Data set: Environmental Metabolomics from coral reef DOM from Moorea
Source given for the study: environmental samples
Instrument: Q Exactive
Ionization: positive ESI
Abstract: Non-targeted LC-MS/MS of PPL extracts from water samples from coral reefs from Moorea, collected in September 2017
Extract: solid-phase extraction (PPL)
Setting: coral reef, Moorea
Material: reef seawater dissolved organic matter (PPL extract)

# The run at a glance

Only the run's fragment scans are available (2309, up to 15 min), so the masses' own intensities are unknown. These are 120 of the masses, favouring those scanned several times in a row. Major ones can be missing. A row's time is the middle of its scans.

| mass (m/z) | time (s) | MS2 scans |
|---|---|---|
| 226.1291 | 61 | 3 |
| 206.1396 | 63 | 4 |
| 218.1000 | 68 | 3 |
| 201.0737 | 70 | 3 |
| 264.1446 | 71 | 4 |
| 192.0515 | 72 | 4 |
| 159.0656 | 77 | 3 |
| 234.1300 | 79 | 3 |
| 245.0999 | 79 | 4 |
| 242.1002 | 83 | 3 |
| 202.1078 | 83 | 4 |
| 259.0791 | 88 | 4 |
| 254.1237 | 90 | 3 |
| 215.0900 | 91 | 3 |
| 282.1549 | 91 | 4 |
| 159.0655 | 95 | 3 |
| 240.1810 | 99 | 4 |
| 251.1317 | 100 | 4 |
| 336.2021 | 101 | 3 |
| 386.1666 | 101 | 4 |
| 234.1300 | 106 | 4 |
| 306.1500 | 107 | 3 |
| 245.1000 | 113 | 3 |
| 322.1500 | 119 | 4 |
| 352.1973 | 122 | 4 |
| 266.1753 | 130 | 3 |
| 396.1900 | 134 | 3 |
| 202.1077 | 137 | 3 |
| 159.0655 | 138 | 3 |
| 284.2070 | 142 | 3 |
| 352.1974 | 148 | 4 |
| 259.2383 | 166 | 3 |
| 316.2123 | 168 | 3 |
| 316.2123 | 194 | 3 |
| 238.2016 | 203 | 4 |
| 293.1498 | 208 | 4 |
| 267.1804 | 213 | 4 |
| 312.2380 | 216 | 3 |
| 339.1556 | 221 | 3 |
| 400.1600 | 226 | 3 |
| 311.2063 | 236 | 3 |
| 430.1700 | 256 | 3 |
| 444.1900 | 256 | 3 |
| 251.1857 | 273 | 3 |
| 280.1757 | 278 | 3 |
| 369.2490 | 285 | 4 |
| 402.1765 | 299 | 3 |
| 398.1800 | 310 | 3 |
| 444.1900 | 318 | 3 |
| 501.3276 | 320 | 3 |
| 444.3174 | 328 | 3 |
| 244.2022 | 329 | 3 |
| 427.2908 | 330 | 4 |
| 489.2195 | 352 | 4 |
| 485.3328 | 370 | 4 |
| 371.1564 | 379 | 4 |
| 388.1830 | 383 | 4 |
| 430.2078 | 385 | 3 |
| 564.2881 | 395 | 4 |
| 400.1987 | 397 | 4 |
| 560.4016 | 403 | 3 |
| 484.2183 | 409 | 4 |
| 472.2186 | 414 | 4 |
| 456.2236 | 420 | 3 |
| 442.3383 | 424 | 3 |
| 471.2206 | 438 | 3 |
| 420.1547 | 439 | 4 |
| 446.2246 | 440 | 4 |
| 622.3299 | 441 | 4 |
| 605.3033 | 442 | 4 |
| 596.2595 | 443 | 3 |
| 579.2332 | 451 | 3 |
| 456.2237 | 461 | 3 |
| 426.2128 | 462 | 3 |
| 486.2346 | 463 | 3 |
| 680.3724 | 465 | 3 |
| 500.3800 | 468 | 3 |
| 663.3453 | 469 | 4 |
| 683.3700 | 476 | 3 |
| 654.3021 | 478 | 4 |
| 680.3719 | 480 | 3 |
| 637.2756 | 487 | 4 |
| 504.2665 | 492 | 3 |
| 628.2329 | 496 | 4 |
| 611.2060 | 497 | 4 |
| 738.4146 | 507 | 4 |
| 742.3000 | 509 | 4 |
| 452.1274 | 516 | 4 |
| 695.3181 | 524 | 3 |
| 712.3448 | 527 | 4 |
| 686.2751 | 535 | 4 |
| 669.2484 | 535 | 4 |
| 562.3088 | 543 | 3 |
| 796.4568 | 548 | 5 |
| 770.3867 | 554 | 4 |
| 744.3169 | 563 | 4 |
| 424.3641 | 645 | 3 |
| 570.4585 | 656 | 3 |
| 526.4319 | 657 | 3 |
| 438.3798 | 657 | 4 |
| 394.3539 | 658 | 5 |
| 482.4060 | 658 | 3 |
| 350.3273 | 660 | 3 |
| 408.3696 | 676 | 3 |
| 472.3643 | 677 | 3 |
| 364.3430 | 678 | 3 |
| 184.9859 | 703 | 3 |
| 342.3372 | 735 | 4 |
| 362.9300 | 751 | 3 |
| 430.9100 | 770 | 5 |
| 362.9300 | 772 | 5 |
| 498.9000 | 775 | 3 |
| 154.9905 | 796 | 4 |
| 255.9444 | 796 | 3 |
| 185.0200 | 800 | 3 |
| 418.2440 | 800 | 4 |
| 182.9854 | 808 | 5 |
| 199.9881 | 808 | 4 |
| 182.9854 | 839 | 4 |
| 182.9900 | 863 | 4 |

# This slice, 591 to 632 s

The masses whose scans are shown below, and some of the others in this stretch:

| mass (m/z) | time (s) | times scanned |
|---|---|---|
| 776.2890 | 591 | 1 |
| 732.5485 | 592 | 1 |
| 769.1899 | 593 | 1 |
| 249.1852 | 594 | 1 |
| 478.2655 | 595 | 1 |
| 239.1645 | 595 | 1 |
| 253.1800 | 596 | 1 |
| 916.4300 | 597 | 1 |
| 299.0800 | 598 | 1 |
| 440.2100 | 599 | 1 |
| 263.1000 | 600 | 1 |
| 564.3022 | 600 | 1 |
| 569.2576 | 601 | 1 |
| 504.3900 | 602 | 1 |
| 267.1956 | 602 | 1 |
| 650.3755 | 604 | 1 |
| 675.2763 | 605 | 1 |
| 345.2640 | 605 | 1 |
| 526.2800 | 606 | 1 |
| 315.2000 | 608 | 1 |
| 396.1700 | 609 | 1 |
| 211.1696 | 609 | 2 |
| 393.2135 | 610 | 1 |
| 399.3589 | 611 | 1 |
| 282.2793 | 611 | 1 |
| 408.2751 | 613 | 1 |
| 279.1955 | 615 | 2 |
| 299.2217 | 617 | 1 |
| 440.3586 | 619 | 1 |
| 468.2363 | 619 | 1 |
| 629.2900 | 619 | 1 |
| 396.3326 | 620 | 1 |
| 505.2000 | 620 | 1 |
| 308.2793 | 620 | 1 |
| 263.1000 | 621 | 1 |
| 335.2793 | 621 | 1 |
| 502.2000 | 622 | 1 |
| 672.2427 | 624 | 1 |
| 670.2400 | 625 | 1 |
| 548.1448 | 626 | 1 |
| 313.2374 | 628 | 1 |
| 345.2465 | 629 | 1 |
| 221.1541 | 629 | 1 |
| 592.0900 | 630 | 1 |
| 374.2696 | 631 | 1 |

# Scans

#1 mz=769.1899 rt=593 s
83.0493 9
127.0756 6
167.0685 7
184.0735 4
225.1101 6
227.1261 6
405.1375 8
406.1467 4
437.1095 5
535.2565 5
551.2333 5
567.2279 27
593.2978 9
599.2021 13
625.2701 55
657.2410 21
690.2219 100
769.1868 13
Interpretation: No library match. No confident formula. Low-mass fragments fit 127.0756 C7H11O2+, 83.0493 C5H7O+.

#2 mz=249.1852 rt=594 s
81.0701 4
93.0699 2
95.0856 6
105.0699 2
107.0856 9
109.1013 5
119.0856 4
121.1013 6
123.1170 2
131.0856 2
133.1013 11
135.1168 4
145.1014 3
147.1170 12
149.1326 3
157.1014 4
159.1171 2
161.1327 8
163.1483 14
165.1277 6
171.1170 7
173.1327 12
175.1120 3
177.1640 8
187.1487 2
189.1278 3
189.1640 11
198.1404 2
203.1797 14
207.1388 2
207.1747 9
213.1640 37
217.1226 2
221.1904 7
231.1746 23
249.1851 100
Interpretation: The ion is C16H25O2+.
Annotated peaks: 81.0701 C6H9+ (C10H16O2 lost) | 93.0699 C7H9+ (C9H16O2 lost) | 95.0856 C7H11+ (C9H14O2 lost) | 105.0699 C8H9+ (C8H16O2 lost) | 107.0856 C8H11+ (C8H14O2 lost) | 109.1013 C8H13+ (C8H12O2 lost) | 119.0856 C9H11+ (C7H14O2 lost) | 121.1013 C9H13+ (C7H12O2 lost) | 123.1170 C9H15+ (C7H10O2 lost) | 131.0856 C10H11+ (C6H14O2 lost) | 133.1013 C10H13+ (C6H12O2 lost) | 135.1168 C10H15+ (C6H10O2 lost) | 145.1014 C11H13+ (C5H12O2 lost) | 147.1170 C11H15+ (C5H10O2 lost) | 149.1326 C11H17+ (C5H8O2 lost) | 159.1171 C12H15+ (C4H10O2 lost) | 161.1327 C12H17+ (C4H8O2 lost) | 163.1483 C12H19+ (C4H6O2 lost) | 165.1277 C11H17O+ (C5H8O lost) | 171.1170 C13H15+ | 173.1327 C13H17+ (C3H8O2 lost) | 175.1120 C12H15O+ (C4H10O lost) | 177.1640 C13H21+ (C3H4O2 lost) | 187.1487 C14H19+ (C2H6O2 lost) | 189.1278 C13H17O+ (C3H8O lost) | 189.1640 C14H21+ (C2H4O2 lost) | 203.1797 C15H23+ (CH2O2 lost) | 207.1388 C13H19O2+ (C3H6 lost) | 207.1747 C14H23O+ (C2H2O lost) | 213.1640 C16H21+ (2 H2O lost) | 221.1904 C15H25O+ (CO lost) | 231.1746 C16H23O+ (H2O lost) | 249.1851 C16H25O2+ (precursor)

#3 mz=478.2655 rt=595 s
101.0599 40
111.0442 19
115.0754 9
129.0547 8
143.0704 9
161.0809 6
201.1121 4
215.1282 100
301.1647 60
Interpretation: Ion C22H40NO10+, likely [M+NH4]+ of C22H36O10; structure open. Likely class: Carboxylic acids and derivatives.
Annotated peaks: 101.0599 C5H9O2+ | 111.0442 C6H7O2+ | 115.0754 C6H11O2+ | 129.0547 C6H9O3+ | 143.0704 C7H11O3+ | 161.0809 C7H13O4+ | 201.1121 C10H17O4+ | 215.1282 C11H19O4+ | 301.1647 C15H25O6+ (C7H15NO4 lost)

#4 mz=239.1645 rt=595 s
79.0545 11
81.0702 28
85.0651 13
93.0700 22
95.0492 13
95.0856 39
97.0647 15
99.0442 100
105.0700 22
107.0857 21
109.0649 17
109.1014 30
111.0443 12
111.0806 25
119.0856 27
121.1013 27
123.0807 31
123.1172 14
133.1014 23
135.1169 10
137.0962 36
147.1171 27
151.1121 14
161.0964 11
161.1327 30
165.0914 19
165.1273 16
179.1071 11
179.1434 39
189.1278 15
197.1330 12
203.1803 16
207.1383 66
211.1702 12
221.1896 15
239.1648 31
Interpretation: The ion is C14H23O3+.
Annotated peaks: 79.0545 C6H7+ (C8H16O3 lost) | 81.0702 C6H9+ (C8H14O3 lost) | 85.0651 C5H9O+ (C9H14O2 lost) | 93.0700 C7H9+ (C7H14O3 lost) | 95.0492 C6H7O+ (C8H16O2 lost) | 95.0856 C7H11+ (C7H12O3 lost) | 97.0647 C6H9O+ (C8H14O2 lost) | 99.0442 C5H7O2+ (C9H16O lost) | 105.0700 C8H9+ (C6H14O3 lost) | 107.0857 C8H11+ (C6H12O3 lost) | 109.0649 C7H9O+ (C7H14O2 lost) | 109.1014 C8H13+ (C6H10O3 lost) | 111.0443 C6H7O2+ (C8H16O lost) | 111.0806 C7H11O+ (C7H12O2 lost) | 119.0856 C9H11+ (C5H12O3 lost) | 121.1013 C9H13+ (C5H10O3 lost) | 123.0807 C8H11O+ (C6H12O2 lost) | 123.1172 C9H15+ (C5H8O3 lost) | 133.1014 C10H13+ (C4H10O3 lost) | 135.1169 C10H15+ (C4H8O3 lost) | 137.0962 C9H13O+ (C5H10O2 lost) | 147.1171 C11H15+ (C3H8O3 lost) | 151.1121 C10H15O+ (C4H8O2 lost) | 161.0964 C11H13O+ | 161.1327 C12H17+ (C2H6O3 lost) | 165.0914 C10H13O2+ (C4H10O lost) | 165.1273 C11H17O+ (C3H6O2 lost) | 179.1071 C11H15O2+ (C3H8O lost) | 179.1434 C12H19O+ (C2H4O2 lost) | 189.1278 C13H17O+ | 207.1383 C13H19O2+ (CH4O lost) | 211.1702 C13H23O2+ (CO lost) | 239.1648 C14H23O3+ (precursor)

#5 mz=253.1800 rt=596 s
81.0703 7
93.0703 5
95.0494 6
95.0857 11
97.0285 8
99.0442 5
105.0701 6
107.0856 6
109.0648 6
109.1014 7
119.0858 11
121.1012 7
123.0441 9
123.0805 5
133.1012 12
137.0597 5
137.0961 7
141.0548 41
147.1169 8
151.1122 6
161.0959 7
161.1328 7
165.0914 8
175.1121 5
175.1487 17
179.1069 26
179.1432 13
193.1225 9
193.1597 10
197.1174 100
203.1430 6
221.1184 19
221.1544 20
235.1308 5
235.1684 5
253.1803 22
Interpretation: Ion C15H25O3+, likely [M+H]+ of C15H24O3; structure open.
Annotated peaks: 81.0703 C6H9+ (C9H16O3 lost) | 93.0703 C7H9+ (C8H16O3 lost) | 95.0494 C6H7O+ (C9H18O2 lost) | 95.0857 C7H11+ (C8H14O3 lost) | 97.0285 C5H5O2+ (C10H20O lost) | 99.0442 C5H7O2+ (C10H18O lost) | 105.0701 C8H9+ (C7H16O3 lost) | 107.0856 C8H11+ (C7H14O3 lost) | 109.0648 C7H9O+ (C8H16O2 lost) | 109.1014 C8H13+ (C7H12O3 lost) | 119.0858 C9H11+ (C6H14O3 lost) | 121.1012 C9H13+ (C6H12O3 lost) | 123.0441 C7H7O2+ (C8H18O lost) | 123.0805 C8H11O+ (C7H14O2 lost) | 133.1012 C10H13+ (C5H12O3 lost) | 137.0597 C8H9O2+ (C7H16O lost) | 137.0961 C9H13O+ (C6H12O2 lost) | 141.0548 C7H9O3+ (C8H16 lost) | 147.1169 C11H15+ (C4H10O3 lost) | 151.1122 C10H15O+ (C5H10O2 lost) | 161.1328 C12H17+ (C3H8O3 lost) | 165.0914 C10H13O2+ (C5H12O lost) | 175.1121 C12H15O+ | 175.1487 C13H19+ (C2H6O3 lost) | 179.1069 C11H15O2+ (C4H10O lost) | 179.1432 C12H19O+ (C3H6O2 lost) | 193.1225 C12H17O2+ (C3H8O lost) | 193.1597 C13H21O+ (C2H4O2 lost) | 197.1174 C11H17O3+ (C4H8 lost) | 203.1430 C14H19O+ | 221.1544 C14H21O2+ (CH4O lost) | 253.1803 C15H25O3+ (precursor)

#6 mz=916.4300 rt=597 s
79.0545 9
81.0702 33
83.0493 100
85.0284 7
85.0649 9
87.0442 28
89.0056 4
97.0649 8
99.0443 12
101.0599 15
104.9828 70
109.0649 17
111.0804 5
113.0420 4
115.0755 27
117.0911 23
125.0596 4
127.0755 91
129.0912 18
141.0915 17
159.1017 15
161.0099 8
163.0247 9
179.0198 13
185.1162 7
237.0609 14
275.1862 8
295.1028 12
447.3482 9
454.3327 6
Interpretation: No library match. No confident formula. Low-mass fragments fit 159.1017 C8H15O3+, 141.0915 C8H13O2+, 129.0912 C7H13O2+, 127.0755 C7H11O2+, 117.0911 C6H13O2+, 115.0755 C6H11O2+, 109.0649 C7H9O+, 101.0599 C5H9O2+, 99.0443 C5H7O2+, 97.0649 C6H9O+, 87.0442 C4H7O2+, 85.0649 C5H9O+, 85.0284 C4H5O2+, 83.0493 C5H7O+, 81.0702 C6H9+, 79.0545 C6H7+.

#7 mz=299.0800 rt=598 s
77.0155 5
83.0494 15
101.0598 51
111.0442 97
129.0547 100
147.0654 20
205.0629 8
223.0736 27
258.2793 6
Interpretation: Best ion formula, uncertain: C13H16ClN2O4+.
Annotated peaks: 77.0155 C3H6Cl+ | 83.0494 C5H7O+ | 101.0598 C5H9O2+ (C8H7ClN2O2 lost) | 111.0442 C6H7O2+ (C7H9ClN2O2 lost) | 129.0547 C6H9O3+ (C7H7ClN2O lost) | 147.0654 C6H11O4+ (C7H5ClN2 lost) | 205.0629 C9H14ClO3+ (C4H2N2O lost)

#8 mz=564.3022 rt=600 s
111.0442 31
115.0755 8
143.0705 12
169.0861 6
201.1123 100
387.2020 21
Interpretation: The ion is C26H46NO12+. Likely class: Carboxylic acids and derivatives.
Annotated peaks: 111.0442 C6H7O2+ | 115.0755 C6H11O2+ | 143.0705 C7H11O3+ | 169.0861 C9H13O3+ | 201.1123 C10H17O4+ | 387.2020 C19H31O8+ (C7H15NO4 lost)

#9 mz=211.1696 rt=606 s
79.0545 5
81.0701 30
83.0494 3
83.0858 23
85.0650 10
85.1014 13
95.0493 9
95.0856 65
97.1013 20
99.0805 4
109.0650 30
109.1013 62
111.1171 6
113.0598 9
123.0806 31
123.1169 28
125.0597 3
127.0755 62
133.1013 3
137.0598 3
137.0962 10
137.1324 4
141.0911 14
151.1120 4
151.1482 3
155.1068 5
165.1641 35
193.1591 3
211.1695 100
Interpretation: Ion C13H23O2+, likely [M+H]+ of C13H22O2; structure open.
Chance of each structure for C13H22O2 [M+H]+: 2-heptyl-3,4-dimethyl-2H-furan-5-one, CCCCCCCC1OC(=O)C(C)=C1C (17%) | 5-methyl-3-(5-methylheptyl)furan-2(5H)-one, CCC(C)CCCCC1=CC(C)OC1=O (4%) | 3-nonylideneoxolan-2-one, CCCCCCCCC=C1CCOC1=O (3%) | something else (76%)
Annotated peaks: 79.0545 C6H7+ (C7H16O2 lost) | 81.0701 C6H9+ (C7H14O2 lost) | 83.0494 C5H7O+ (C8H16O lost) | 83.0858 C6H11+ (C7H12O2 lost) | 85.0650 C5H9O+ (C8H14O lost) | 85.1014 C6H13+ (C7H10O2 lost) | 95.0493 C6H7O+ (C7H16O lost) | 95.0856 C7H11+ (C6H12O2 lost) | 97.1013 C7H13+ (C6H10O2 lost) | 99.0805 C6H11O+ (C7H12O lost) | 109.0650 C7H9O+ (C6H14O lost) | 109.1013 C8H13+ (C5H10O2 lost) | 111.1171 C8H15+ (C5H8O2 lost) | 113.0598 C6H9O2+ (C7H14 lost) | 123.0806 C8H11O+ (C5H12O lost) | 123.1169 C9H15+ (C4H8O2 lost) | 125.0597 C7H9O2+ (C6H14 lost) | 127.0755 C7H11O2+ (C6H12 lost) | 133.1013 C10H13+ | 137.0962 C9H13O+ (C4H10O lost) | 137.1324 C10H17+ (C3H6O2 lost) | 141.0911 C8H13O2+ (C5H10 lost) | 151.1120 C10H15O+ (C3H8O lost) | 151.1482 C11H19+ (C2H4O2 lost) | 155.1068 C9H15O2+ (C4H8 lost) | 165.1641 C12H21+ (CH2O2 lost) | 193.1591 C13H21O+ (H2O lost) | 211.1695 C13H23O2+ (precursor)

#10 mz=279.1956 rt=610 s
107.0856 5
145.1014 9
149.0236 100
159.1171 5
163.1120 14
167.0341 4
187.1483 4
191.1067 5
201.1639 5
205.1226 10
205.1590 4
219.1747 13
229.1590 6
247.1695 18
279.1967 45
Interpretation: The ion is C17H27O3+.

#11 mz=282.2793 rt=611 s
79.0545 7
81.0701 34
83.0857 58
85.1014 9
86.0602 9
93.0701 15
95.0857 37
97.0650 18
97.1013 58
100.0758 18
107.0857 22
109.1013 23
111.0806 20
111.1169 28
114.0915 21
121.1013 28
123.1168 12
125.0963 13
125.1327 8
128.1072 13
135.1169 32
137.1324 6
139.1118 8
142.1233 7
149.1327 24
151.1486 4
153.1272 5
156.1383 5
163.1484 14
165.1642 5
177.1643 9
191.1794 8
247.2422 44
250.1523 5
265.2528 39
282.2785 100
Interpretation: A weak lead: FA 18:1 amide, C18H35NO, [M+H]+.
Annotated peaks: 79.0545 C6H7+ | 81.0701 C6H9+ | 83.0857 C6H11+ (C12H25NO lost) | 85.1014 C6H13+ (C12H23NO lost) | 86.0602 C4H8NO+ (C14H28 lost) | 93.0701 C7H9+ | 95.0857 C7H11+ (C11H25NO lost) | 97.0650 C6H9O+ (C12H27N lost) | 97.1013 C7H13+ (C11H23NO lost) | 100.0758 C5H10NO+ (C13H26 lost) | 107.0857 C8H11+ | 109.1013 C8H13+ (C10H23NO lost) | 111.0806 C7H11O+ (C11H25N lost) | 111.1169 C8H15+ (C10H21NO lost) | 114.0915 C6H12NO+ (C12H24 lost) | 121.1013 C9H13+ | 123.1168 C9H15+ (C9H21NO lost) | 125.0963 C8H13O+ (C10H23N lost) | 125.1327 C9H17+ (C9H19NO lost) | 128.1072 C7H14NO+ (C11H22 lost) | 135.1169 C10H15+ | 137.1324 C10H17+ (C8H19NO lost) | 139.1118 C9H15O+ (C9H21N lost) | 142.1233 C8H16NO+ (C10H20 lost) | 149.1327 C11H17+ | 151.1486 C11H19+ (C7H17NO lost) | 153.1272 C10H17O+ (C8H19N lost) | 156.1383 C9H18NO+ (C9H18 lost) | 165.1642 C12H21+ (C6H15NO lost) | 247.2422 C18H31+ (H2O + NH3 lost) | 265.2528 C18H33O+ (NH3 lost) | 282.2785 C18H36NO+ (precursor)

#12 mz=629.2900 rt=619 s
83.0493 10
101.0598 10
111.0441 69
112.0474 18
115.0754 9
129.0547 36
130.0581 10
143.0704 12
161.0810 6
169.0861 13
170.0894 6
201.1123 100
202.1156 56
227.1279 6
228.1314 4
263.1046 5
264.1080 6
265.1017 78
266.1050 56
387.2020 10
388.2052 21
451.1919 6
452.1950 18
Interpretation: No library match. No confident formula. Low-mass fragments fit 143.0704 C7H11O3+, 129.0547 C6H9O3+, 115.0754 C6H11O2+, 111.0441 C6H7O2+, 101.0598 C5H9O2+, 83.0493 C5H7O+.

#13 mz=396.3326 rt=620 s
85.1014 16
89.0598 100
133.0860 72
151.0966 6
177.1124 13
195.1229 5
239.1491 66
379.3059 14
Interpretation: [M+NH4]+ of C20H42O6; a weak lead is 2-[2-[2-[2-(2-decoxyethoxy)ethoxy]ethoxy]ethoxy]ethanol, CCCCCCCCCCOCCOCCOCCOCCOCCO or something close to it. Likely class: Organooxygen compounds.
Annotated peaks: 85.1014 C6H13+ | 89.0598 C4H9O2+ | 133.0860 C6H13O3+ | 151.0966 C6H15O4+ | 177.1124 C8H17O4+ | 195.1229 C8H19O5+ | 239.1491 C10H23O6+ (C10H23N lost) | 379.3059 C20H43O6+ (NH3 lost)

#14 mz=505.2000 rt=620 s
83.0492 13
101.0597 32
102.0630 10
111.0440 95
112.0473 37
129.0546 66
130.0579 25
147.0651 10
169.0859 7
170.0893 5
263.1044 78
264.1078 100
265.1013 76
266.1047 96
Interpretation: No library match. No confident formula. Low-mass fragments fit 111.0440 C6H7O2+, 101.0597 C5H9O2+, 83.0492 C5H7O+.

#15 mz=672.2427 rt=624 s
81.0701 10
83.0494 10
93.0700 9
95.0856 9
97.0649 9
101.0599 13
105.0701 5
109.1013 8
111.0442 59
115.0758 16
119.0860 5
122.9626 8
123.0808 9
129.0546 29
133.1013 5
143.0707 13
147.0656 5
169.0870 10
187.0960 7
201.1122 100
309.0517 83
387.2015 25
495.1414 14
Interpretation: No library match. Formula candidates: C30H43NO14P+, score 0.12. Low-mass fragments fit 143.0707 C7H11O3+, 133.1013 C10H13+, 129.0546 C6H9O3+, 123.0808 C8H11O+, 119.0860 C9H11+, 115.0758 C6H11O2+, 111.0442 C6H7O2+, 109.1013 C8H13+, 101.0599 C5H9O2+, 97.0649 C6H9O+, 95.0856 C7H11+, 93.0700 C7H9+, 83.0494 C5H7O+, 81.0701 C6H9+.

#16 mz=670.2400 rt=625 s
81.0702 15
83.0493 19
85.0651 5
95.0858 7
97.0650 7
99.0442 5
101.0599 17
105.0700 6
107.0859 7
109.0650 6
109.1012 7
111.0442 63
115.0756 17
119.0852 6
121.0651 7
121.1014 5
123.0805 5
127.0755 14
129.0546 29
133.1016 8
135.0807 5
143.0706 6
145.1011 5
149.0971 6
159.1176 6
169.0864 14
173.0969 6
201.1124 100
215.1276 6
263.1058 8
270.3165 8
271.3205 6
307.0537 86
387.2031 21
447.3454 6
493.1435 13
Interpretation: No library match. No confident formula. Low-mass fragments fit 159.1176 C12H15+, 145.1011 C11H13+, 143.0706 C7H11O3+, 133.1016 C10H13+, 129.0546 C6H9O3+, 127.0755 C7H11O2+, 123.0805 C8H11O+, 121.1014 C9H13+, 121.0651 C8H9O+, 119.0852 C9H11+, 115.0756 C6H11O2+, 111.0442 C6H7O2+, 109.1012 C8H13+, 109.0650 C7H9O+, 107.0859 C8H11+, 105.0700 C8H9+, 101.0599 C5H9O2+, 99.0442 C5H7O2+, 97.0650 C6H9O+, 95.0858 C7H11+, 85.0651 C5H9O+, 83.0493 C5H7O+, 81.0702 C6H9+.

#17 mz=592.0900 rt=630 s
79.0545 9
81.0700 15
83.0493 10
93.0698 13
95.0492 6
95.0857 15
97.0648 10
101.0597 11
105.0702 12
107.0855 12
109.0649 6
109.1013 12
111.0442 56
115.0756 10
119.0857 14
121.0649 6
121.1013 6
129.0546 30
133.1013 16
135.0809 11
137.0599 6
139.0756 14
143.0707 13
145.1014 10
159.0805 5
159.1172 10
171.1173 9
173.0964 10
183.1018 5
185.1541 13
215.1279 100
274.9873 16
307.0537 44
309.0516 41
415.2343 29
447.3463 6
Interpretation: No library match. No confident formula. Low-mass fragments fit 171.1173 C13H15+, 159.1172 C12H15+, 145.1014 C11H13+, 143.0707 C7H11O3+, 135.0809 C9H11O+, 133.1013 C10H13+, 121.1013 C9H13+, 121.0649 C8H9O+, 119.0857 C9H11+, 115.0756 C6H11O2+, 111.0442 C6H7O2+, 109.1013 C8H13+, 109.0649 C7H9O+, 107.0855 C8H11+, 105.0702 C8H9+, 101.0597 C5H9O2+, 97.0648 C6H9O+, 95.0857 C7H11+, 95.0492 C6H7O+, 93.0698 C7H9+, 83.0493 C5H7O+, 81.0700 C6H9+, 79.0545 C6H7+.

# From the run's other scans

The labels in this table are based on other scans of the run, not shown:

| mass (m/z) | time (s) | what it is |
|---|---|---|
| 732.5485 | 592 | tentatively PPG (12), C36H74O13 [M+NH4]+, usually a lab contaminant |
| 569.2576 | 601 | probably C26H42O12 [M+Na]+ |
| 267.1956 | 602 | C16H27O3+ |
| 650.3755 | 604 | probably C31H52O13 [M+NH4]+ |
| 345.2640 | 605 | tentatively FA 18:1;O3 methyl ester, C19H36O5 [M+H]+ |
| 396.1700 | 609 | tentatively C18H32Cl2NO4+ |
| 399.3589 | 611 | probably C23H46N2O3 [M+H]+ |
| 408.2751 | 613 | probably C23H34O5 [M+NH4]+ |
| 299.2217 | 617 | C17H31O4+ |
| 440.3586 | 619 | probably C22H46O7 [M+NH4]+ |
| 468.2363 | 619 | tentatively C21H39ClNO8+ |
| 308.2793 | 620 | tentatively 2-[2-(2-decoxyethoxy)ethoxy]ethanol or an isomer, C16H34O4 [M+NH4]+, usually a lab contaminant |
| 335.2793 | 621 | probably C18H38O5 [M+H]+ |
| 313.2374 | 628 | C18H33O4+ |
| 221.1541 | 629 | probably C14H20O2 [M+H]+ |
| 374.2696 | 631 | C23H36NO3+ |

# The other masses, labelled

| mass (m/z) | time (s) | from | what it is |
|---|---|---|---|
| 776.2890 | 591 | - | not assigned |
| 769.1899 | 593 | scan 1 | not assigned |
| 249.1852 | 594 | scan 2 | C16H25O2+ |
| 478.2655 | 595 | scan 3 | probably C22H36O10 [M+NH4]+ |
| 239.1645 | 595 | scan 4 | C14H23O3+ |
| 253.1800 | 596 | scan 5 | probably C15H24O3 [M+H]+ |
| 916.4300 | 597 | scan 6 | not assigned |
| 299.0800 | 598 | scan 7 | tentatively C13H16ClN2O4+ |
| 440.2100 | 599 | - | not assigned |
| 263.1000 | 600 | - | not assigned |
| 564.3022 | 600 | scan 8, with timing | probably [M+NH4]+ of the molecule that gives 569.2576 (C26H42O12) |
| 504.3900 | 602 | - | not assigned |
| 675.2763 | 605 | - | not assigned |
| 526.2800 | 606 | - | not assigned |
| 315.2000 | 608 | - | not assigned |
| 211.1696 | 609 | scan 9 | probably C13H22O2 [M+H]+ |
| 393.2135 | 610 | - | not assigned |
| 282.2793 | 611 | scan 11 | tentatively FA 18:1 amide, C18H35NO [M+H]+, usually a lab contaminant |
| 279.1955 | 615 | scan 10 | probably C17H27O3+ |
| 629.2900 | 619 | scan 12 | not assigned |
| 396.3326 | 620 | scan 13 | tentatively 2-[2-[2-[2-(2-decoxyethoxy)ethoxy]ethoxy]ethoxy]ethanol or an isomer, C20H42O6 [M+NH4]+, usually a lab contaminant |
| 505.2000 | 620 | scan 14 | not assigned |
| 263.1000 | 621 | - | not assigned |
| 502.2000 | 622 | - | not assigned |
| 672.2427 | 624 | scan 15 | not assigned |
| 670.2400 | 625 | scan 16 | not assigned |
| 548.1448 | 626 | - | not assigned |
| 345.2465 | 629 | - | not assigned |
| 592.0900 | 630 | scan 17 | not assigned |

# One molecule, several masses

- At 601 s, 2 masses probably come from one molecule, C26H42O12: 569.2576 [M+Na]+ and 564.3022 [M+NH4]+.